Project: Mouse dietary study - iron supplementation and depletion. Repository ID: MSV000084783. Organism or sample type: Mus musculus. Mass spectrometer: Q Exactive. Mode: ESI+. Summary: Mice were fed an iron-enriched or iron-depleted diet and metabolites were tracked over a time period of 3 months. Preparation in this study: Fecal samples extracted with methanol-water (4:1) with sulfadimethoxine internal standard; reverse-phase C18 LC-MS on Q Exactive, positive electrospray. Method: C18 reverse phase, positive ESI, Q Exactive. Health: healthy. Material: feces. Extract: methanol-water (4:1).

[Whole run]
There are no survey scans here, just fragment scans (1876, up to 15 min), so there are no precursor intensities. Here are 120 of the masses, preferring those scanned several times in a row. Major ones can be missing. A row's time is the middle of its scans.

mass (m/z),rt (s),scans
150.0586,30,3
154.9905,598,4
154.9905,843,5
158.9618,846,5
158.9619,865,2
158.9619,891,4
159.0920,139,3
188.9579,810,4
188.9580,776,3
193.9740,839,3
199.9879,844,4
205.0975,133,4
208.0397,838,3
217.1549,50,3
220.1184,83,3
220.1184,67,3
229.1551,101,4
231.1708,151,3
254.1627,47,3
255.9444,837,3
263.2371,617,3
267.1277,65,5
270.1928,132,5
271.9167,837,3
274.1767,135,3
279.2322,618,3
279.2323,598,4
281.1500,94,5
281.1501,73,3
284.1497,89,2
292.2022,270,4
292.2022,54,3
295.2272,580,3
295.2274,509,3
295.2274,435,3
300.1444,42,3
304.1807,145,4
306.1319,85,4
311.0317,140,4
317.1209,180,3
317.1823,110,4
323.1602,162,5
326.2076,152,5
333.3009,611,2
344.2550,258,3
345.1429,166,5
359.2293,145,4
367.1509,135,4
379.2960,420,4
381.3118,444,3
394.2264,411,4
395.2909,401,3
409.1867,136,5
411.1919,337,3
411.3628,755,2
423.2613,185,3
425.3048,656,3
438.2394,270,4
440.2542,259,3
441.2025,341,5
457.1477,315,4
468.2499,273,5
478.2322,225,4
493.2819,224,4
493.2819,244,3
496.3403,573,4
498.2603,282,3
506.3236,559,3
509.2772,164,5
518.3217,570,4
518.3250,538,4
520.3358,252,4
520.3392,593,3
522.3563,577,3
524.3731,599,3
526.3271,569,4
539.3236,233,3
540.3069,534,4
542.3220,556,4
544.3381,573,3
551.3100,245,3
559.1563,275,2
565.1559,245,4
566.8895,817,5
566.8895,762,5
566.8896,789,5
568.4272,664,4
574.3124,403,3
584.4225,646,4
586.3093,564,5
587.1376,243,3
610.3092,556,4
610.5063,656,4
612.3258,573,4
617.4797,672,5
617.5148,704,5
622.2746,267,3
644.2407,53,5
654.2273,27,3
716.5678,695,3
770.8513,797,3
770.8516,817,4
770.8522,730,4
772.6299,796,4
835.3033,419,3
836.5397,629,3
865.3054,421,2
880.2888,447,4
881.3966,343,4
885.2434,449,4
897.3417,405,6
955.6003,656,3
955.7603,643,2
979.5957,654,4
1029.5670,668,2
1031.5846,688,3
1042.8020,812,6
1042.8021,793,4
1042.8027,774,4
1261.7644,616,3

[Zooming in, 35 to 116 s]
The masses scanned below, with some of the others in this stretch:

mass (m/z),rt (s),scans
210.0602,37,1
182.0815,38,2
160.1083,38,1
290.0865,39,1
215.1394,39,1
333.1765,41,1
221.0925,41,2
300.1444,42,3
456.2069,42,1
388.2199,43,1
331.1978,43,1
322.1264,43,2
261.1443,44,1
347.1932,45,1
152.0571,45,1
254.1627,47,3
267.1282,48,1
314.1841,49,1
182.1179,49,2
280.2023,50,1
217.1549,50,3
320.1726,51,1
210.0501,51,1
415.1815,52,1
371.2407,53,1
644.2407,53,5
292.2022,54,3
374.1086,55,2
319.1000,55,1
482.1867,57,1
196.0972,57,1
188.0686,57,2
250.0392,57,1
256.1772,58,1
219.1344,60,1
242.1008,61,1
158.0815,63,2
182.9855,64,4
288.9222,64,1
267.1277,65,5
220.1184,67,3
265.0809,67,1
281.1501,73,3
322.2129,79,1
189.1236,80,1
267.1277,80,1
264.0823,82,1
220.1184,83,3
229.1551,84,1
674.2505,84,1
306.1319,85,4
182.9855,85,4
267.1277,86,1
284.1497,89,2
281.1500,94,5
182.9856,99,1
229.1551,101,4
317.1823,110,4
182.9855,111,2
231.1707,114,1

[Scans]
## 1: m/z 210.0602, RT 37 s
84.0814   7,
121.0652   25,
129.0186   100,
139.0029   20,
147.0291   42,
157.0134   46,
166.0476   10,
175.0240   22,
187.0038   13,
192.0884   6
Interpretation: [M+NH4]+ of C6H8O7, probably Citric acid, O=C(O)CC(O)(CC(=O)O)C(=O)O. Confidence 0.89. Class: Carboxylic acids and derivatives.
Chance of each structure for C6H8O7 [M+NH4]+: Citric acid, O=C(O)CC(O)(CC(=O)O)C(=O)O 0.89; not listed 0.11
Peaks: 129.0186 C5H5O4+; 147.0291 C5H7O5+ (loss of CH5NO2); 157.0134 C6H5O5+ (loss of 2 H2O + NH3); 175.0240 C6H7O6+ (loss of H2O + NH3)

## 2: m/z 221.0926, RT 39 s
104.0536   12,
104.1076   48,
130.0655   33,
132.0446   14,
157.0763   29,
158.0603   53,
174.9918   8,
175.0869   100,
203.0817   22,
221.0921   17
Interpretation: [M+H]+ of C11H12N2O3; best candidate, uncertain: Oxindolylalanine, NC(CC1C(=O)Nc2ccccc21)C(=O)O. Confidence 0.61.
Chance of each structure for C11H12N2O3 [M+H]+: Oxindolylalanine, NC(CC1C(=O)Nc2ccccc21)C(=O)O 0.61; O=C(O)C1CC2c3ccccc3NOC2N1 0.04; 2-(3-amino-2-oxo-3,4-dihydro-1H-quinolin-4-yl)acetic acid, NC1C(=O)Nc2ccccc2C1CC(=O)O 0.04; O=C(O)C1CC2(O)c3ccccc3NC2N1 0.03; not listed 0.28
Peaks: 130.0655 C9H8N+ (loss of C2H5NO3); 132.0446 C8H6NO+ (loss of C3H7NO2); 157.0763 C10H9N2+ (loss of CH2O2 + H2O); 158.0603 C10H8NO+ (loss of CH5NO2); 175.0869 C10H11N2O+ (loss of CH2O2); 203.0817 C11H11N2O2+ (loss of H2O); 221.0921 C11H13N2O3+ (precursor)

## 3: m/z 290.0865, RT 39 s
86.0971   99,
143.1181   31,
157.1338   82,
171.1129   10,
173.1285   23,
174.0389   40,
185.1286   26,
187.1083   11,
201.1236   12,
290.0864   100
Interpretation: The ion is C10H13N5NaO4+. This scan alone may not settle the call.

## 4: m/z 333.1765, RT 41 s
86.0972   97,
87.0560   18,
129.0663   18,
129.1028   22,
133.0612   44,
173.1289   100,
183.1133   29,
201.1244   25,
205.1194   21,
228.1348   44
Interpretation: Tentative composition C13H25N4O6+. Confidence 0.52.
Chance of each structure for C13H24N4O6 [M+H]+: Ile-Asn-Ser, CCC(C)C(N)C(=O)NC(CC(N)=O)C(=O)NC(CO)C(=O)O 0.04; Ser-Leu-Asn, CC(C)CC(NC(=O)C(N)CO)C(=O)NC(CC(N)=O)C(=O)O 0.04; Ser-Ile-Asn, CCC(C)C(NC(=O)C(N)CO)C(=O)NC(CC(N)=O)C(=O)O 0.04; not listed 0.88
Peaks: 86.0972 C5H12N+; 87.0560 C3H7N2O+; 129.0663 C5H9N2O2+; 129.1028 C6H13N2O+; 133.0612 C4H9N2O3+; 173.1289 C8H17N2O2+; 183.1133 C9H15N2O2+; 201.1244 C9H17N2O3+; 205.1194 C8H17N2O4+; 228.1348 C10H18N3O3+

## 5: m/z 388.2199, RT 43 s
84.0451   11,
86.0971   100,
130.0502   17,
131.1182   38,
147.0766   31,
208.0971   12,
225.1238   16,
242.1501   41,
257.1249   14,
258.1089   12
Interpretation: Tentatively Leu-Gln-Gln, CC(C)CC(N)C(=O)NC(CCC(N)=O)C(=O)NC(CCC(N)=O)C(=O)O or a related isomer (C16H29N5O6, [M+H]+). Confidence 0.52. Class: Polypeptides.
Chance of each structure for C16H29N5O6 [M+H]+: Leu-Gln-Gln, CC(C)CC(N)C(=O)NC(CCC(N)=O)C(=O)NC(CCC(N)=O)C(=O)O 0.18; not listed 0.82
Peaks: 84.0451 C4H6NO+; 86.0971 C5H12N+; 130.0502 C5H8NO3+; 131.1182 C6H15N2O+; 147.0766 C5H11N2O3+; 208.0971 C11H14NO3+; 225.1238 C11H17N2O3+; 242.1501 C11H20N3O3+; 257.1249 C10H17N4O4+; 258.1089 C10H16N3O5+

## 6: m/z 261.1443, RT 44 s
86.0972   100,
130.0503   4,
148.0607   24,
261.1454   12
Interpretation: [M+H]+ of C11H20N2O5; probably Leu-Glu, CC(C)CC(N)C(=O)NC(CCC(=O)O)C(=O)O or a near isomer. Confidence 0.88. Class: Carboxylic acids and derivatives.
Peaks: 86.0972 C5H12N+; 130.0503 C5H8NO3+; 148.0607 C5H10NO4+; 261.1454 C11H21N2O5+ (precursor)

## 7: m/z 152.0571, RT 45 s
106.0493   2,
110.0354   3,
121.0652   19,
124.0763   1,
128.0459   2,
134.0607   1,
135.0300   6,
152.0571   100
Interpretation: The ion is C5H6N5O+.

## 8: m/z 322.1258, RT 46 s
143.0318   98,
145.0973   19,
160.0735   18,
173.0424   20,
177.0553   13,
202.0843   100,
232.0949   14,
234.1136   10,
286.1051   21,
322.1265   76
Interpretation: Likely formula C14H21NO6 ([M+Na]+, ion C14H21NNaO6+). Confidence 0.99.
Peaks: 143.0318 C4H8NaO4+; 160.0735 C8H11NNaO+; 173.0424 C5H10NaO5+; 177.0553 C10H9O3+; 202.0843 C10H13NNaO2+; 232.0949 C11H15NNaO3+ (loss of C3H6O3); 234.1136 C13H16NO3+; 322.1265 C14H21NNaO6+ (precursor)

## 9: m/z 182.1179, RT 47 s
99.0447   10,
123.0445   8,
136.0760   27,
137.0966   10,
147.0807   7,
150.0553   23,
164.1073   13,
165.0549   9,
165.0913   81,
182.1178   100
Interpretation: The ion is C10H16NO2+. May be an in-source fragment. Confidence 1.00.
Peaks: 99.0447 C5H7O2+ (loss of C5H9N); 123.0445 C7H7O2+ (loss of C3H9N); 136.0760 C8H10NO+ (loss of C2H6O); 137.0966 C9H13O+ (loss of CH3NO); 147.0807 C10H11O+ (loss of H2O + NH3); 164.1073 C10H14NO+ (loss of H2O); 165.0913 C10H13O2+ (loss of NH3); 182.1178 C10H16NO2+ (precursor)

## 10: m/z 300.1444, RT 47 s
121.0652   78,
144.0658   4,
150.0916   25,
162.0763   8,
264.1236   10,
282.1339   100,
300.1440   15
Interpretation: Elutes with scan 8, and together they fit one molecule, C14H21NO6, as [M+Na]+ there and [M+H]+ here. That would make the ion C14H22NO6+.
Chance of each structure for C14H21NO6 [M+H]+: Oc1ccc(CCNCC2(O)OCC(O)C(O)C2O)cc1 (in silico) 0.06; OCC1OC(O)(CNCCc2ccc(O)cc2)C(O)C1O (in silico) 0.05; not listed 0.89
Peaks: 121.0652 C8H9O+; 144.0658 C6H10NO3+; 150.0916 C9H12NO+; 162.0763 C6H12NO4+; 264.1236 C14H18NO4+ (loss of 2 H2O); 282.1339 C14H20NO5+ (loss of H2O); 300.1440 C14H22NO6+ (precursor)

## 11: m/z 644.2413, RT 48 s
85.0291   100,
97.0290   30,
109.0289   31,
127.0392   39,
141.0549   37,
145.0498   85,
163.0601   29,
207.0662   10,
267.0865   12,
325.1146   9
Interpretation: The ion is C25H42NO18+. Confidence 1.00.
Peaks: 85.0291 C4H5O2+; 97.0290 C5H5O2+; 109.0289 C6H5O2+; 127.0392 C6H7O3+; 141.0549 C7H9O3+; 145.0498 C6H9O4+; 163.0601 C6H11O5+; 207.0662 C11H11O4+; 267.0865 C13H15O6+; 325.1146 C12H21O10+

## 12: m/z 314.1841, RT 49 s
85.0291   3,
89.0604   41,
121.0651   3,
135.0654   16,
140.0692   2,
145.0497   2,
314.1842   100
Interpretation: Fragments with one fitting formula: 121.0651 C8H9O+, 89.0604 C4H9O2+, 85.0291 C4H5O2+.

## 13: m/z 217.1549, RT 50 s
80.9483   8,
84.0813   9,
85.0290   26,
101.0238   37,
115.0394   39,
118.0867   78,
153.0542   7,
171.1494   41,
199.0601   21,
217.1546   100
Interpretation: Likely formula C10H20N2O3 ([M+H]+, ion C10H21N2O3+). Confidence 0.96. Class: Carboxylic acids and derivatives.
Peaks: 84.0813 C5H10N+; 85.0290 C4H5O2+; 101.0238 C4H5O3+; 115.0394 C5H7O3+; 118.0867 C5H12NO2+ (loss of C5H9NO); 171.1494 C9H19N2O+ (loss of CH2O2); 217.1546 C10H21N2O3+ (precursor)

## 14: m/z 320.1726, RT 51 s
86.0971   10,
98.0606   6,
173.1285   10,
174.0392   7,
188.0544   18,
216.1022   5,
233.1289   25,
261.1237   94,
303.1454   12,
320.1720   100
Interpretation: Tentatively N=C(N)NCCCC1NC(=O)C(Cc2ccc(O)cc2)NC1=O or a related isomer (C15H21N5O3, [M+H]+). Confidence 0.67.
Peaks: 86.0971 C5H12N+; 98.0606 C5H8NO+; 173.1285 C8H17N2O2+; 216.1022 C13H14NO2+; 233.1289 C13H17N2O2+ (loss of C2H5N3O); 261.1237 C14H17N2O3+ (loss of CH5N3); 303.1454 C15H19N4O3+ (loss of NH3); 320.1720 C15H22N5O3+ (precursor)

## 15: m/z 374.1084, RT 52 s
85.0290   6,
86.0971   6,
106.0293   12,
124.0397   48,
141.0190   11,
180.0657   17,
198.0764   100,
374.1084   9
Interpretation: The ion is C15H20NO10+. Confidence 1.00. Class: Organooxygen compounds.
Peaks: 85.0290 C4H5O2+; 86.0971 C5H12N+; 106.0293 C6H4NO+; 124.0397 C6H6NO2+; 141.0190 C6H5O4+; 180.0657 C9H10NO3+; 198.0764 C9H12NO4+; 374.1084 C15H20NO10+ (precursor)

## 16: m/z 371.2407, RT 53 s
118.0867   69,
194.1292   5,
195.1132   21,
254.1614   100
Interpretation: Fragments with one fitting formula: 118.0867 C5H12NO2+.

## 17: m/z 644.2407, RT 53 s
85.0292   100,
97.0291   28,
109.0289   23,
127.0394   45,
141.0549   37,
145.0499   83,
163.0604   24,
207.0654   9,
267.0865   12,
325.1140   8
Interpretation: The ion is C25H42NO18+. Confidence 1.00.
Peaks: 85.0292 C4H5O2+; 97.0291 C5H5O2+; 109.0289 C6H5O2+; 127.0394 C6H7O3+; 141.0549 C7H9O3+; 145.0499 C6H9O4+; 163.0604 C6H11O5+; 207.0654 C11H11O4+; 267.0865 C13H15O6+; 325.1140 C12H21O10+

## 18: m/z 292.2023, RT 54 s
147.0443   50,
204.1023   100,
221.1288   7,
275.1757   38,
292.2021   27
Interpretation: Likely formula C16H25N3O2 ([M+H]+, ion C16H26N3O2+). Confidence 0.99.
Chance of each structure for C16H25N3O2 [M+H]+: NCCCCNCCCNC(=O)C=Cc1ccc(O)cc1 (in silico) 0.19; p-Coumaroyl spermidine, NCCCNCCCCNC(=O)C=Cc1ccc(O)cc1 0.11; not listed 0.70
Peaks: 147.0443 C9H7O2+; 204.1023 C12H14NO2+ (loss of C4H12N2); 221.1288 C12H17N2O2+ (loss of C4H9N); 275.1757 C16H23N2O2+ (loss of NH3); 292.2021 C16H26N3O2+ (precursor)

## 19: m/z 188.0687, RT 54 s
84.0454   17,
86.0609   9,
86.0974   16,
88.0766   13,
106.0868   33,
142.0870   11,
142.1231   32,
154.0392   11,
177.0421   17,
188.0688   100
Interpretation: Fragments with one fitting formula: 106.0868 C4H12NO2+, 88.0766 C4H10NO+, 86.0609 C4H8NO+, 84.0454 C4H6NO+.

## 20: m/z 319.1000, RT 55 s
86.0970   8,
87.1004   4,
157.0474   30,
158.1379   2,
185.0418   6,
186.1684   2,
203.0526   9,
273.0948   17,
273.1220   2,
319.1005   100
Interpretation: Precursor loses CH2O2 to 273.0948, C6H10O5 to 157.0474. Fragments with one fitting formula: 86.0970 C5H12N+.

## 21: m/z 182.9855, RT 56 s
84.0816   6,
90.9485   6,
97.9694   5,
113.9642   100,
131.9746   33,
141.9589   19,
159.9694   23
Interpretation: Likely inorganic or metal-containing ion. Confidence 0.80.

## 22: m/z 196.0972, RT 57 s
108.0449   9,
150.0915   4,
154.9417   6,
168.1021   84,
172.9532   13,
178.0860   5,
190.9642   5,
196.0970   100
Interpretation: Tentative composition C10H14NO3+. The call may need more than this one scan. Confidence 0.83.
Chance of each structure for C10H13NO3 [M+H]+: 5-(1-hydroxybutyl)pyridine-2-carboxylic acid, CCCC(O)c1ccc(C(=O)O)nc1 0.11; 5-(2-hydroxybutyl)pyridine-2-carboxylic acid, CCC(O)Cc1ccc(C(=O)O)nc1 0.05; not listed 0.84
Peaks: 108.0449 C6H6NO+ (loss of C4H8O2); 150.0915 C9H12NO+ (loss of CH2O2); 168.1021 C9H14NO2+ (loss of CO); 178.0860 C10H12NO2+ (loss of H2O); 196.0970 C10H14NO3+ (precursor)

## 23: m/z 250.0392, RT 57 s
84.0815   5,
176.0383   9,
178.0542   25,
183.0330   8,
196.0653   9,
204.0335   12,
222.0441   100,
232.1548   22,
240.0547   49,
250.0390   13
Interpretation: Reads as calcium adduct ion (CaC10H12NO4+). Confidence 0.94.

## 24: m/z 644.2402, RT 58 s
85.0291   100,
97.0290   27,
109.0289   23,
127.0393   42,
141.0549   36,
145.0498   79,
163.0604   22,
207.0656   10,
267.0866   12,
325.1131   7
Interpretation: The ion is C25H42NO18+. Confidence 1.00.
Peaks: 85.0291 C4H5O2+; 97.0290 C5H5O2+; 109.0289 C6H5O2+; 127.0393 C6H7O3+; 141.0549 C7H9O3+; 145.0498 C6H9O4+; 163.0604 C6H11O5+; 207.0656 C11H11O4+; 267.0866 C13H15O6+; 325.1131 C12H21O10+

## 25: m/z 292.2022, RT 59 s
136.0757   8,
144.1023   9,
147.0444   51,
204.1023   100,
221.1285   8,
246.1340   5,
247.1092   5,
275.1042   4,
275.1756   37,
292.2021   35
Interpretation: The ion is C16H26N3O2+. Confidence 1.00.
Peaks: 136.0757 C8H10NO+; 144.1023 C7H14NO2+; 147.0444 C9H7O2+; 204.1023 C12H14NO2+ (loss of C4H12N2); 221.1285 C12H17N2O2+ (loss of C4H9N); 275.1756 C16H23N2O2+ (loss of NH3); 292.2021 C16H26N3O2+ (precursor)

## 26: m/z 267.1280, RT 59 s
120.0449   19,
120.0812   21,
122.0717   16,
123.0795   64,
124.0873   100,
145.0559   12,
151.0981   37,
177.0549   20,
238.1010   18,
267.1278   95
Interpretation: Tentative composition C12H19N4OS+. Confidence 0.83.
Peaks: 120.0449 C7H6NO+; 120.0812 C8H10N+; 122.0717 C6H8N3+; 123.0795 C6H9N3+•; 124.0873 C6H10N3+; 151.0981 C7H11N4+; 238.1010 C11H16N3OS+ (loss of CH3N); 267.1278 C12H19N4OS+ (precursor)

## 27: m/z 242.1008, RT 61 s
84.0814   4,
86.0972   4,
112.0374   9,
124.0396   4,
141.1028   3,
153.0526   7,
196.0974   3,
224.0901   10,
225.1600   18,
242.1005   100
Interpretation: [M+Na]+ of C9H17NO5, probably pantothenic acid, CC(C)(CO)C(O)C(=O)NCCC(=O)O. Confidence 0.74. Class: Organooxygen compounds.
Chance of each structure for C9H17NO5 [M+Na]+: pantothenic acid, CC(C)(CO)C(O)C(=O)NCCC(=O)O 0.74; 3-[(2,4-dihydroxy-4-methylpentanoyl)amino]propanoic acid, CC(C)(O)CC(O)C(=O)NCCC(=O)O 0.06; CC(C)(CO)C(O)C(=O)OCCC(N)=O 0.05; not listed 0.15
Peaks: 84.0814 C5H10N+; 86.0972 C5H12N+; 112.0374 C3H7NNaO2+; 124.0396 C6H6NO2+; 153.0526 C6H10NaO3+ (loss of C3H7NO2); 224.0901 C9H15NNaO4+ (loss of H2O); 242.1005 C9H17NNaO5+ (precursor)

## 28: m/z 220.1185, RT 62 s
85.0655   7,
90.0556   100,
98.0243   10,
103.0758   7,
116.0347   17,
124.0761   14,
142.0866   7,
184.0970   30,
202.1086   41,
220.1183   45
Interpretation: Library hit: pantothenic acid; C9H17NO5; [M+H]+; CC(C)(CO)C(O)C(=O)NCCC(=O)O. Belongs to Organooxygen compounds.
Peaks: 85.0655 C5H9O+; 90.0556 C3H8NO2+; 98.0243 C4H4NO2+; 103.0758 C5H11O2+ from *C(O)C(C)(C)CO; 116.0347 C4H6NO3+ from *C(=O)NCCC(=O)O; 124.0761 C7H10NO+; 142.0866 C7H12NO2+ (loss of C2H6O3); 184.0970 C9H14NO3+ (loss of 2 H2O); 202.1086 C9H16NO4+ (loss of H2O); 220.1183 C9H18NO5+ (precursor)

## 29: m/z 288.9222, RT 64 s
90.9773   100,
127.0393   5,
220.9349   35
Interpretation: Likely inorganic or metal-containing ion. Confidence 0.80.

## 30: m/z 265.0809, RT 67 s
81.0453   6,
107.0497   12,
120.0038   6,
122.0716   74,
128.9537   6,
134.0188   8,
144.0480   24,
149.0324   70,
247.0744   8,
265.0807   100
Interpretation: [M+Na]+ of C10H14N2O5; best candidate, uncertain: Thymidine, Cc1cn(C2CC(O)C(CO)O2)c(=O)[nH]c1=O. Confidence 0.66. Class: Pyrimidine nucleosides.
Chance of each structure for C10H14N2O5 [M+Na]+: Thymidine, Cc1cn(C2CC(O)C(CO)O2)c(=O)[nH]c1=O 0.66; Cc1cn(C2OCC(O)C2CO)c(=O)nc1O 0.04; not listed 0.30
Peaks: 81.0453 C4H5N2+; 107.0497 C7H7O+; 149.0324 C5H6N2NaO2+; 265.0807 C10H14N2NaO5+ (precursor)

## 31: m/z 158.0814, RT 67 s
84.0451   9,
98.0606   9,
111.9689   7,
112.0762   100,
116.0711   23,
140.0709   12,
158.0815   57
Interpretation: Likely formula C7H11NO3 ([M+H]+, ion C7H12NO3+). Confidence 0.95.
Chance of each structure for C7H11NO3 [M+H]+: N-acetylproline, CC(=O)N1CCCC1C(=O)O 0.35; not listed 0.65
Peaks: 84.0451 C4H6NO+ (loss of C3H6O2); 98.0606 C5H8NO+ (loss of C2H4O2); 112.0762 C6H10NO+ (loss of CH2O2); 116.0711 C5H10NO2+ (loss of C2H2O); 140.0709 C7H10NO2+ (loss of H2O); 158.0815 C7H12NO3+ (precursor)

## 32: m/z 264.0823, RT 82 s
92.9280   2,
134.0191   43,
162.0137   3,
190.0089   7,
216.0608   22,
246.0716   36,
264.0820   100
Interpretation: Precursor loses H2O to 246.0716. Tentative formulas, best first: C10H19NO3PS+ 0.16.

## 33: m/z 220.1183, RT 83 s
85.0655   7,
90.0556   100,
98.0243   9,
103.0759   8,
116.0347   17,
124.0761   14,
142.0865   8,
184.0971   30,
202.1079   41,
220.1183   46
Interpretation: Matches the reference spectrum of pantothenic acid. Formula C9H17NO5, ion [M+H]+, structure CC(C)(CO)C(O)C(=O)NCCC(=O)O. Belongs to Organic oxygen compounds > Organooxygen compounds.
Peaks: 85.0655 C5H9O+; 90.0556 C3H8NO2+; 98.0243 C4H4NO2+; 103.0759 C5H11O2+ from *C(O)C(C)(C)CO; 116.0347 C4H6NO3+ from *C(=O)NCCC(=O)O; 124.0761 C7H10NO+; 142.0865 C7H12NO2+ (loss of C2H6O3); 184.0971 C9H14NO3+ (loss of 2 H2O); 202.1079 C9H16NO4+ (loss of H2O); 220.1183 C9H18NO5+ (precursor)

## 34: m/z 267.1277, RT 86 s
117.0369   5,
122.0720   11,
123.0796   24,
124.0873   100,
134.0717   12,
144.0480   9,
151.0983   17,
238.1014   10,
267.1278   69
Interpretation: [M+H]+ of C12H18N4OS; best candidate, uncertain: CC1=C(CCO)SCN1Cc1cnc(C)nc1N. Confidence 0.66.
Chance of each structure for C12H18N4OS [M+H]+: CC1=C(CCO)SCN1Cc1cnc(C)nc1N 0.66; not listed 0.34
Peaks: 117.0369 C5H9OS+; 122.0720 C6H8N3+; 123.0796 C6H9N3+•; 124.0873 C6H10N3+; 134.0717 C7H8N3+; 144.0480 C6H10NOS+; 151.0983 C7H11N4+; 238.1014 C11H16N3OS+ (loss of CH3N); 267.1278 C12H19N4OS+ (precursor)

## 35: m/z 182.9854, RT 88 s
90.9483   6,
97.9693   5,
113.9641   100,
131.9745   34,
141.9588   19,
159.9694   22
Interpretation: Likely inorganic or metal-containing ion. Confidence 0.80.

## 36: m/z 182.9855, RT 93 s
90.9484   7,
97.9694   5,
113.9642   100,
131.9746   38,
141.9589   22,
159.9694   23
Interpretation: Likely inorganic or metal-containing ion. Confidence 0.80.

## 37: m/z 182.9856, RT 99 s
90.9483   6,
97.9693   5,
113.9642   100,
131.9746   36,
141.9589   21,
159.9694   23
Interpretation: Likely inorganic or metal-containing ion. Confidence 0.80.

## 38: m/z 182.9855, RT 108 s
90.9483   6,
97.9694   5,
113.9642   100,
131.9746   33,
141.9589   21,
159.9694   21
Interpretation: Likely inorganic or metal-containing ion. Confidence 0.80.

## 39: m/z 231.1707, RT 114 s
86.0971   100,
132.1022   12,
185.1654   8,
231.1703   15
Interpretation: Tentatively H-Ile-Val-OH, CCC(C)C(N)C(=O)NC(C(=O)O)C(C)C or a related isomer (C11H22N2O3, [M+H]+). Confidence 0.51. Class: Carboxylic acids and derivatives.
Peaks: 86.0971 C5H12N+; 132.1022 C6H14NO2+ (loss of C5H9NO); 185.1654 C10H21N2O+ (loss of CH2O2); 231.1703 C11H23N2O3+ (precursor)

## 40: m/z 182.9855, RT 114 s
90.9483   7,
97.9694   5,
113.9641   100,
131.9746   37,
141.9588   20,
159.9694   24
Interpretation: Likely inorganic or metal-containing ion. Confidence 0.80.

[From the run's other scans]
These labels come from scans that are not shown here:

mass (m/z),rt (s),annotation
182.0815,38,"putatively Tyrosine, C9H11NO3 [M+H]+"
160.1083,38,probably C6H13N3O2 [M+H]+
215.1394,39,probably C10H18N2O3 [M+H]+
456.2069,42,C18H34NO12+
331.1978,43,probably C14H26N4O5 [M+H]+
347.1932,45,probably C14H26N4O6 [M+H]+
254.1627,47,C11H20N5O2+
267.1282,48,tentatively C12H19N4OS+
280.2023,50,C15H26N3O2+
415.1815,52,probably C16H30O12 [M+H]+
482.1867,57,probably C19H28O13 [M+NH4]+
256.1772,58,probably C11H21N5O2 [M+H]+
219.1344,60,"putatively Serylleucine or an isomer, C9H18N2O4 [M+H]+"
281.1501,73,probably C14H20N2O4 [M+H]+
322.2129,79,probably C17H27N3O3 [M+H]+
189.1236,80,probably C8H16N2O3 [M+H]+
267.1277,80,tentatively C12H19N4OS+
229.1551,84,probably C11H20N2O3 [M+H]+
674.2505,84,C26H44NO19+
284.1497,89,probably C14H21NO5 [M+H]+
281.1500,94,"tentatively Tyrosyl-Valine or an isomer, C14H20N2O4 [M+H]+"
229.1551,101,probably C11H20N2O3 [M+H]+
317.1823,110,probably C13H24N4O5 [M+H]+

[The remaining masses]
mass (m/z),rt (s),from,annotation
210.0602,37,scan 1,"likely Citric acid, C6H8O7 [M+NH4]+"
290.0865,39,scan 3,probably C10H13N5NaO4+
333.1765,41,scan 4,tentatively C13H25N4O6+
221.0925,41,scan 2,"tentatively Oxindolylalanine, C11H12N2O3 [M+H]+"
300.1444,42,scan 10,probably C14H21NO6 [M+H]+
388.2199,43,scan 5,"tentatively Leu-Gln-Gln or an isomer, C16H29N5O6 [M+H]+"
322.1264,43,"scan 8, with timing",probably [M+Na]+ of the molecule that gives 300.1444 (C14H21NO6)
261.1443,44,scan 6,"likely Leu-Glu or an isomer, C11H20N2O5 [M+H]+"
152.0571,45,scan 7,probably C5H6N5O+
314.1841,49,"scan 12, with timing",probably [M+Na]+ of the molecule that gives 292.2022 (C16H25N3O2)
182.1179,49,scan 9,C10H16NO2+
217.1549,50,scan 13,probably C10H20N2O3 [M+H]+
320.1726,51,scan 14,"tentatively N=C(N)NCCCC1NC(=O)C(Cc2ccc(O)cc2)NC1=O or an isomer, C15H21N5O3 [M+H]+"
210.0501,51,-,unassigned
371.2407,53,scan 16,unassigned
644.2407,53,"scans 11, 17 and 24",C25H42NO18+
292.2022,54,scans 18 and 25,probably C16H25N3O2 [M+H]+
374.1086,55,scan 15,C15H20NO10+
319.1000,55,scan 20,unassigned
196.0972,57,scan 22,tentatively C10H14NO3+
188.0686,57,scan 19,unassigned
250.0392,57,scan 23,probably a calcium adduct ion
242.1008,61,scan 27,"likely pantothenic acid, C9H17NO5 [M+Na]+"
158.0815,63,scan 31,probably C7H11NO3 [M+H]+
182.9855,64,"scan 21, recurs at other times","probably an inorganic or metal-containing ion (perhaps background, or a peak's tail)"
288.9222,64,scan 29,probably an inorganic or metal-containing ion
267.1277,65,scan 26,tentatively C12H19N4OS+
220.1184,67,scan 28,"putatively pantothenic acid, C9H17NO5 [M+H]+"
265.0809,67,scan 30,"tentatively Thymidine, C10H14N2O5 [M+Na]+"
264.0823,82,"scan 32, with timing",probably [M+2Na-H]+ of the molecule that gives 220.1184 (putatively pantothenic acid)
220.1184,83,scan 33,"putatively pantothenic acid, C9H17NO5 [M+H]+"
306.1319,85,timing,probably [M+Na]+ of the molecule that gives 284.1497 (C14H21NO5)
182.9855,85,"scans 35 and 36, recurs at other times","probably an inorganic or metal-containing ion (perhaps background, or a peak's tail)"
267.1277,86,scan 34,"tentatively CC1=C(CCO)SCN1Cc1cnc(C)nc1N, C12H18N4OS [M+H]+"
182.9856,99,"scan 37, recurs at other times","probably an inorganic or metal-containing ion (perhaps background, or a peak's tail)"
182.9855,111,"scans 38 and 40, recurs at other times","probably an inorganic or metal-containing ion (perhaps background, or a peak's tail)"
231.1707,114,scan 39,"tentatively H-Ile-Val-OH or an isomer, C11H22N2O3 [M+H]+"

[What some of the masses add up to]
- At 42 s, 2 masses probably come from one molecule, C14H21NO6: 300.1444 [M+H]+ and 322.1264 [M+Na]+.
- At 54 s, 2 masses probably come from one molecule, C16H25N3O2: 292.2022 [M+H]+ and 314.1841 [M+Na]+.
- At 83 s, 2 masses probably come from one molecule, putatively pantothenic acid (C9H17NO5): 220.1184 [M+H]+ and 264.0823 [M+2Na-H]+.
- At 89 s, 2 masses probably come from one molecule, C14H21NO5: 284.1497 [M+H]+ and 306.1319 [M+Na]+.